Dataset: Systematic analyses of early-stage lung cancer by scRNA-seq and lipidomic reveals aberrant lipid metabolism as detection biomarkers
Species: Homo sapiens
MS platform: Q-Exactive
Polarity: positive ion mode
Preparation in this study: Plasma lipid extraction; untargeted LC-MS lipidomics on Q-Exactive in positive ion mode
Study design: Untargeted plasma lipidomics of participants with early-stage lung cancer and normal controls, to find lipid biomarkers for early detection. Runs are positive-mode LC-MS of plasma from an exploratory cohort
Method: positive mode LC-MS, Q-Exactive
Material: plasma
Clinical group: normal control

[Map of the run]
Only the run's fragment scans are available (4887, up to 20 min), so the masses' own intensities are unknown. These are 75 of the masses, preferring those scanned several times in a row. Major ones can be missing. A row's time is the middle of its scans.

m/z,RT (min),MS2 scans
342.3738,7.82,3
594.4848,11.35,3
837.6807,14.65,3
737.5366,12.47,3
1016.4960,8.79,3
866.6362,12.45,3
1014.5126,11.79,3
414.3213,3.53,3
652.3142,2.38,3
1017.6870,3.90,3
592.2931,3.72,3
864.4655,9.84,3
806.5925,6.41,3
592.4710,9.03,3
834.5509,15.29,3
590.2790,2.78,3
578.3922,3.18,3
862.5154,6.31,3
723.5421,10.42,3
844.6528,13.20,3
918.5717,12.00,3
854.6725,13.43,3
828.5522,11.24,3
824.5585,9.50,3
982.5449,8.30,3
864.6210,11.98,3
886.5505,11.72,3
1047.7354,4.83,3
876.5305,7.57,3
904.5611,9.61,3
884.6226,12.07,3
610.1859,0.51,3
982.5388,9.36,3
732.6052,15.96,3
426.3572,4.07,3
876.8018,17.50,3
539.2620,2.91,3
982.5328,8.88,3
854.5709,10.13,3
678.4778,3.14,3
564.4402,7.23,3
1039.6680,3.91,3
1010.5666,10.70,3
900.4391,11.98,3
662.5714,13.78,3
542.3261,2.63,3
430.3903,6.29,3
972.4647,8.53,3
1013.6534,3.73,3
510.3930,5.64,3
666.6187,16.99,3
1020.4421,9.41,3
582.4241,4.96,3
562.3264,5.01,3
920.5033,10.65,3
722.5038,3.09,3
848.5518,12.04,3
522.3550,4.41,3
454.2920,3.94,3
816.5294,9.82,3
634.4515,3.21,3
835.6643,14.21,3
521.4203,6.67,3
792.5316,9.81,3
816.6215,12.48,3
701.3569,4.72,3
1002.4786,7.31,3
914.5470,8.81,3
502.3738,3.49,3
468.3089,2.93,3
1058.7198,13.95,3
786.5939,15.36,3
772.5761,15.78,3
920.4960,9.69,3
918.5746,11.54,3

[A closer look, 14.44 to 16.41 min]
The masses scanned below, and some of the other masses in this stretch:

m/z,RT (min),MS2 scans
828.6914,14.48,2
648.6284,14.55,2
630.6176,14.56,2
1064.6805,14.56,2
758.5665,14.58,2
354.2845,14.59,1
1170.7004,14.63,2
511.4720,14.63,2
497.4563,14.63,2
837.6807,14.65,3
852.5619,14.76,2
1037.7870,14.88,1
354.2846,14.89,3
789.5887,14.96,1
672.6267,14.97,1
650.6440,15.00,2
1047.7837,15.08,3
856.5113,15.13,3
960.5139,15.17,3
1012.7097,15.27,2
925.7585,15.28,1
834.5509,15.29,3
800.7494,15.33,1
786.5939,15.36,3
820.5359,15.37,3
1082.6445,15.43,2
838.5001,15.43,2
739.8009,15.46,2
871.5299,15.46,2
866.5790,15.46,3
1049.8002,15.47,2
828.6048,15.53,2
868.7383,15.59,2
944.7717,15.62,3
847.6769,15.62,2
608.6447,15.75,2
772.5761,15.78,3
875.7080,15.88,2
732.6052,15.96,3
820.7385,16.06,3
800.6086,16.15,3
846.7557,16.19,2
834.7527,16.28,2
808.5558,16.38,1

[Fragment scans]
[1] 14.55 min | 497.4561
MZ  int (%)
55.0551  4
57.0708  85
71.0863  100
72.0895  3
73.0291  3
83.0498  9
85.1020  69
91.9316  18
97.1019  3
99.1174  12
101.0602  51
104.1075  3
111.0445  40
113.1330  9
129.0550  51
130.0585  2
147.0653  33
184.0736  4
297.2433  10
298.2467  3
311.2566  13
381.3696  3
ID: Ion formula C31H61O4+; adduct and structure open. Class: Fatty Acyls.
Peak formulas, by exact mass: 57.0708 C4H9+ | 71.0863 C5H11+ | 83.0498 C5H7O+ | 85.1020 C6H13+ | 99.1174 C7H15+ | 101.0602 C5H9O2+ | 111.0445 C6H7O2+ | 113.1330 C8H17+ | 129.0550 C6H9O3+ | 147.0653 C6H11O4+ | 297.2433 C18H33O3+

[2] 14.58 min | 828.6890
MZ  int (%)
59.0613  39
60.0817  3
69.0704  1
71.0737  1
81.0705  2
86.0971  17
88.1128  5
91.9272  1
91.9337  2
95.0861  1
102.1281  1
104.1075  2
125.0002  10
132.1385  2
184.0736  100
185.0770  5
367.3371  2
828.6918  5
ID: ether phosphatidylcholine; PC O-40:2; C48H94NO7P; [M+H]+.
Peak formulas, by exact mass: 86.0971 C5H12N+ | 88.1128 C5H14N+ | 125.0002 C2H6O4P+ | 828.6918 C48H95NO7P+ (precursor)

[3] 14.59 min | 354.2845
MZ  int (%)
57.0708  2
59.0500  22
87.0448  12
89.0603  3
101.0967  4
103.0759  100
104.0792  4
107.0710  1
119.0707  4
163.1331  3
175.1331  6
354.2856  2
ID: Likely formula C17H36O6 ([M+NH4]+, ion C17H40NO6+). Class: Organooxygen compounds.
Candidates for C17H36O6 [M+NH4]+, with the chance of each: 0.42 CCCCOCCOCCOCOCCOCCOCCCC | 0.58 something else
Peak formulas, by exact mass: 59.0500 C3H7O+ | 87.0448 C4H7O2+ | 103.0759 C5H11O2+ | 175.1331 C9H19O3+ | 354.2856 C17H40NO6+ (precursor)

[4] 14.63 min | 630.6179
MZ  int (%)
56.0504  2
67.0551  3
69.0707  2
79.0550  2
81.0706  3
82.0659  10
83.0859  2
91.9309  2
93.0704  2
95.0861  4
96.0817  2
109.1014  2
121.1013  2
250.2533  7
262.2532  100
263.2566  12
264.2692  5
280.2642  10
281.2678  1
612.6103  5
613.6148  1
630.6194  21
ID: Ion formula C42H80NO2+; adduct and structure open. Class: Fatty Acyls.
Peak formulas, by exact mass: 82.0659 C5H8N+ | 250.2533 C17H32N+ | 262.2532 C18H32N+ | 264.2692 C18H34N+ | 280.2642 C18H34NO+ | 612.6103 C42H78NO+ | 630.6194 C42H80NO2+ (precursor)

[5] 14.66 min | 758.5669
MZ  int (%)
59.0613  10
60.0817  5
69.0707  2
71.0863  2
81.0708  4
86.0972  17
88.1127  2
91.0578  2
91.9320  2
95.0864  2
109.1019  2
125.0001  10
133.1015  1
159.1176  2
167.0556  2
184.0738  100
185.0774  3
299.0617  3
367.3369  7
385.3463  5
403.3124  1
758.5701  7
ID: Lipid: PC 34:2 (C42H80NO8P, [M+H]+).
Peak formulas, by exact mass: 60.0817 C3H10N+ | 86.0972 C5H12N+ | 125.0001 C2H6O4P+ | 367.3369 C27H43+ | 385.3463 C27H45O+ | 758.5701 C42H81NO8P+ (precursor)

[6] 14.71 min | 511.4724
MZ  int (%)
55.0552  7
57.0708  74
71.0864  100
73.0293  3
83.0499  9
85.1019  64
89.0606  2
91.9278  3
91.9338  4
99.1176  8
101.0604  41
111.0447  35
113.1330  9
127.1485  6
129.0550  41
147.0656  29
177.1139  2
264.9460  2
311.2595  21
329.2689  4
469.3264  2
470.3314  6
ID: Ion formula C32H63O4+; adduct and structure open. Class: Fatty Acyls.
Peak formulas, by exact mass: 55.0552 C4H7+ | 57.0708 C4H9+ | 71.0864 C5H11+ | 83.0499 C5H7O+ | 85.1019 C6H13+ | 99.1176 C7H15+ | 101.0604 C5H9O2+ | 111.0447 C6H7O2+ | 113.1330 C8H17+ | 127.1485 C9H19+ | 129.0550 C6H9O3+ | 147.0656 C6H11O4+ | 311.2595 C19H35O3+

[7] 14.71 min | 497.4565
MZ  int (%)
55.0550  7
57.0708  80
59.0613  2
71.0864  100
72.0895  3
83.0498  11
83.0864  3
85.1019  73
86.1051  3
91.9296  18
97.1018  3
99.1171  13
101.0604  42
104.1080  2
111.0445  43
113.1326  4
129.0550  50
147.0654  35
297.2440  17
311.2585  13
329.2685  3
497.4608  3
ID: Ion formula C31H61O4+; adduct and structure open. Class: Fatty Acyls.
Peak formulas, by exact mass: 55.0550 C4H7+ | 57.0708 C4H9+ | 71.0864 C5H11+ | 83.0498 C5H7O+ | 85.1019 C6H13+ | 99.1171 C7H15+ | 101.0604 C5H9O2+ | 111.0445 C6H7O2+ | 129.0550 C6H9O3+ | 147.0654 C6H11O4+ | 297.2440 C18H33O3+ | 311.2585 C19H35O3+ | 497.4608 C31H61O4+ (precursor)

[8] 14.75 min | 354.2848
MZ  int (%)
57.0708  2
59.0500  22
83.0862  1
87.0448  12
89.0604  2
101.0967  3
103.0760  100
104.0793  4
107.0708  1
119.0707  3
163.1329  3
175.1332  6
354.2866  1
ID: Likely formula C17H36O6 ([M+NH4]+, ion C17H40NO6+). Class: Organooxygen compounds.
Candidates for C17H36O6 [M+NH4]+, with the chance of each: 0.42 CCCCOCCOCCOCOCCOCCOCCCC | 0.58 something else
Peak formulas, by exact mass: 59.0500 C3H7O+ | 87.0448 C4H7O2+ | 103.0760 C5H11O2+ | 175.1332 C9H19O3+ | 354.2866 C17H40NO6+ (precursor)

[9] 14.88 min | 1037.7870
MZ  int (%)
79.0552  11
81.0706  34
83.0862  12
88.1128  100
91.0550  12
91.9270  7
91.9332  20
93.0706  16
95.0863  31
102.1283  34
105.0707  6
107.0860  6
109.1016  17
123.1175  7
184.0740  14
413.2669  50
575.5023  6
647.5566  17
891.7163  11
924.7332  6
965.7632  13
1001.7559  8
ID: Low-mass fragments fit 123.1175 C9H15+, 109.1016 C8H13+, 107.0860 C8H11+, 105.0707 C8H9+, 102.1283 C6H16N+, 95.0863 C7H11+, 93.0706 C7H9+, 91.0550 C7H7+, 88.1128 C5H14N+, 83.0862 C6H11+, 81.0706 C6H9+, 79.0552 C6H7+. No confident formula. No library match.

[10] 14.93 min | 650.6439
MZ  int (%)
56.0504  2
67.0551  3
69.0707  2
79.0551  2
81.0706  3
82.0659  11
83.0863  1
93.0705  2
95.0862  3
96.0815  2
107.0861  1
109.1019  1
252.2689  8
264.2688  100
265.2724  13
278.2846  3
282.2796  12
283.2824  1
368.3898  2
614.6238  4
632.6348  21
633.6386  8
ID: Fragments are those of a ceramide. Mass fits Cer 18:1;O2/24:0, C42H83NO3, as [M+H]+.
Peak formulas, by exact mass: 82.0659 C5H8N+ | 252.2689 C17H34N+ | 264.2688 C18H34N+ | 282.2796 C18H36NO+ | 632.6348 C42H82NO2+

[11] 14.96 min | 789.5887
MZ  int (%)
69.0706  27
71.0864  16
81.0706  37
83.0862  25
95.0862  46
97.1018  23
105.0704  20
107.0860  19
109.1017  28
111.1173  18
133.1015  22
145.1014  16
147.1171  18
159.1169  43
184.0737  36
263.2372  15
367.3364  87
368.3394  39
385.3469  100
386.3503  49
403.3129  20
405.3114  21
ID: Low-mass fragments fit 111.1173 C8H15+, 109.1017 C8H13+, 107.0860 C8H11+, 105.0704 C8H9+, 97.1018 C7H13+, 95.0862 C7H11+, 83.0862 C6H11+, 81.0706 C6H9+, 71.0864 C5H11+, 69.0706 C5H9+. No confident formula. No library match.

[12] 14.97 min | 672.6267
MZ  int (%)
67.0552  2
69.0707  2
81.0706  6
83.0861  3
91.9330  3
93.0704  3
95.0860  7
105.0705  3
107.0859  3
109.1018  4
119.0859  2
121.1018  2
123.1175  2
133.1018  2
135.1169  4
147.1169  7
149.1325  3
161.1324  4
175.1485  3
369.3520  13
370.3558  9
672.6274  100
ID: Elutes with scan 10, and together they fit one molecule, C42H83NO3, as [M+H]+ there and [M+Na]+ here. Going by this scan only: Low-mass fragments fit 133.1018 C10H13+, 123.1175 C9H15+, 121.1018 C9H13+, 109.1018 C8H13+, 105.0705 C8H9+, 95.0860 C7H11+, 93.0704 C7H9+, 83.0861 C6H11+, 81.0706 C6H9+, 69.0707 C5H9+, 67.0552 C5H7+. No confident formula. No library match.

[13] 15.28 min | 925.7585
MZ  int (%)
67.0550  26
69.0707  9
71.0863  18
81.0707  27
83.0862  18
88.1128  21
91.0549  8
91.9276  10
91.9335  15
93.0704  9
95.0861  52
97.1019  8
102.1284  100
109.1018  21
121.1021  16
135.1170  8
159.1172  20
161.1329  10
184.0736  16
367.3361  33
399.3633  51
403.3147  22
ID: Low-mass fragments fit 121.1021 C9H13+, 109.1018 C8H13+, 102.1284 C6H16N+, 97.1019 C7H13+, 95.0861 C7H11+, 93.0704 C7H9+, 91.0549 C7H7+, 88.1128 C5H14N+, 83.0862 C6H11+, 81.0707 C6H9+, 71.0863 C5H11+, 69.0707 C5H9+, 67.0550 C5H7+. No confident formula. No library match.

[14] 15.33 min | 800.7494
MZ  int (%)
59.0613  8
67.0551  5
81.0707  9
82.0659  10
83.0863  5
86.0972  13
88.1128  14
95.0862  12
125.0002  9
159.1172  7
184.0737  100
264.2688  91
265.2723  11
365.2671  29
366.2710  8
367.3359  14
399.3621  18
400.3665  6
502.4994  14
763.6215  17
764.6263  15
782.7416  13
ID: Neutral losses: H2O to 782.7416. Low-mass fragments fit 95.0862 C7H11+, 88.1128 C5H14N+, 86.0972 C5H12N+, 82.0659 C5H8N+, 81.0707 C6H9+, 67.0551 C5H7+, 59.0613 C2H7N2+. No confident formula. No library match.

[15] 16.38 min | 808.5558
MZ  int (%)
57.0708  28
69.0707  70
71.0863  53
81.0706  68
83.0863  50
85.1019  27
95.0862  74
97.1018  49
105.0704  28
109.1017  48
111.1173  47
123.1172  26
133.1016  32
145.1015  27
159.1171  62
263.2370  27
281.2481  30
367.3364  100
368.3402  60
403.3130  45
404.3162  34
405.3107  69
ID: Low-mass fragments fit 111.1173 C8H15+, 109.1017 C8H13+, 105.0704 C8H9+, 97.1018 C7H13+, 95.0862 C7H11+, 85.1019 C6H13+, 83.0863 C6H11+, 81.0706 C6H9+, 71.0863 C5H11+, 69.0707 C5H9+, 57.0708 C4H9+. No confident formula. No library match.

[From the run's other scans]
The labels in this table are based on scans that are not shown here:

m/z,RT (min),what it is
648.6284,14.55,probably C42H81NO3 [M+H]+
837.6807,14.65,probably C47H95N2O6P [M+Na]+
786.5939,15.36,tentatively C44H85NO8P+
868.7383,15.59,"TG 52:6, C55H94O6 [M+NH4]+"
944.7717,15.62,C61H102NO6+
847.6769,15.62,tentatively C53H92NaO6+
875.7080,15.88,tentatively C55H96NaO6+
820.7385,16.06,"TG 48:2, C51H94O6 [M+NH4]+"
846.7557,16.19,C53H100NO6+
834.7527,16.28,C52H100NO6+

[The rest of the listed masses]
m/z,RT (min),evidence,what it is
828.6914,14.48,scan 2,"PC O-40:2, C48H94NO7P [M+H]+"
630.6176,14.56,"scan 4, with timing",probably [M+H-H2O]+ of the molecule that gives 648.6284 (C42H81NO3)
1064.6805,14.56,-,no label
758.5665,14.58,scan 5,"PC 34:2, C42H80NO8P [M+H]+"
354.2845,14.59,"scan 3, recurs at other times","probably C17H36O6 [M+NH4]+ (perhaps background, or a peak's tail)"
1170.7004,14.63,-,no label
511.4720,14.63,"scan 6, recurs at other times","C32H63O4+ (perhaps background, or a peak's tail)"
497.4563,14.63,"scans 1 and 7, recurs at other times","C31H61O4+ (perhaps background, or a peak's tail)"
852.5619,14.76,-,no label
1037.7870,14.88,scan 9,no label
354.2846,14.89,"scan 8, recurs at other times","probably C17H36O6 [M+NH4]+ (perhaps background, or a peak's tail)"
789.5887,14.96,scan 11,no label
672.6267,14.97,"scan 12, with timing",probably [M+Na]+ of the molecule that gives 650.6440 (Cer 18:1;O2/24:0)
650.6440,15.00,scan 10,"Cer 18:1;O2/24:0, C42H83NO3 [M+H]+"
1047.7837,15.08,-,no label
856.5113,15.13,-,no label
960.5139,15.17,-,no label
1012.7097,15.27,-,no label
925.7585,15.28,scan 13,no label
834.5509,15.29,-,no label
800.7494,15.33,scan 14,no label
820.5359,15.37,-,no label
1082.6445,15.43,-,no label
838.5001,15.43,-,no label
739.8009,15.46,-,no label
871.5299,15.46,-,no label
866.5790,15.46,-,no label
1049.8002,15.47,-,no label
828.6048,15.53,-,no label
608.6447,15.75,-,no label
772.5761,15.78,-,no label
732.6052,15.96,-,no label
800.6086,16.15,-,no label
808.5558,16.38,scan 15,no label

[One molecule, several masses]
- At 14.55 min, 2 masses probably come from one molecule, C42H81NO3: 648.6284 [M+H]+ and 630.6176 [M+H-H2O]+.
- At 15.00 min, 2 masses probably come from one molecule, Cer 18:1;O2/24:0 (C42H83NO3): 650.6440 [M+H]+ and 672.6267 [M+Na]+.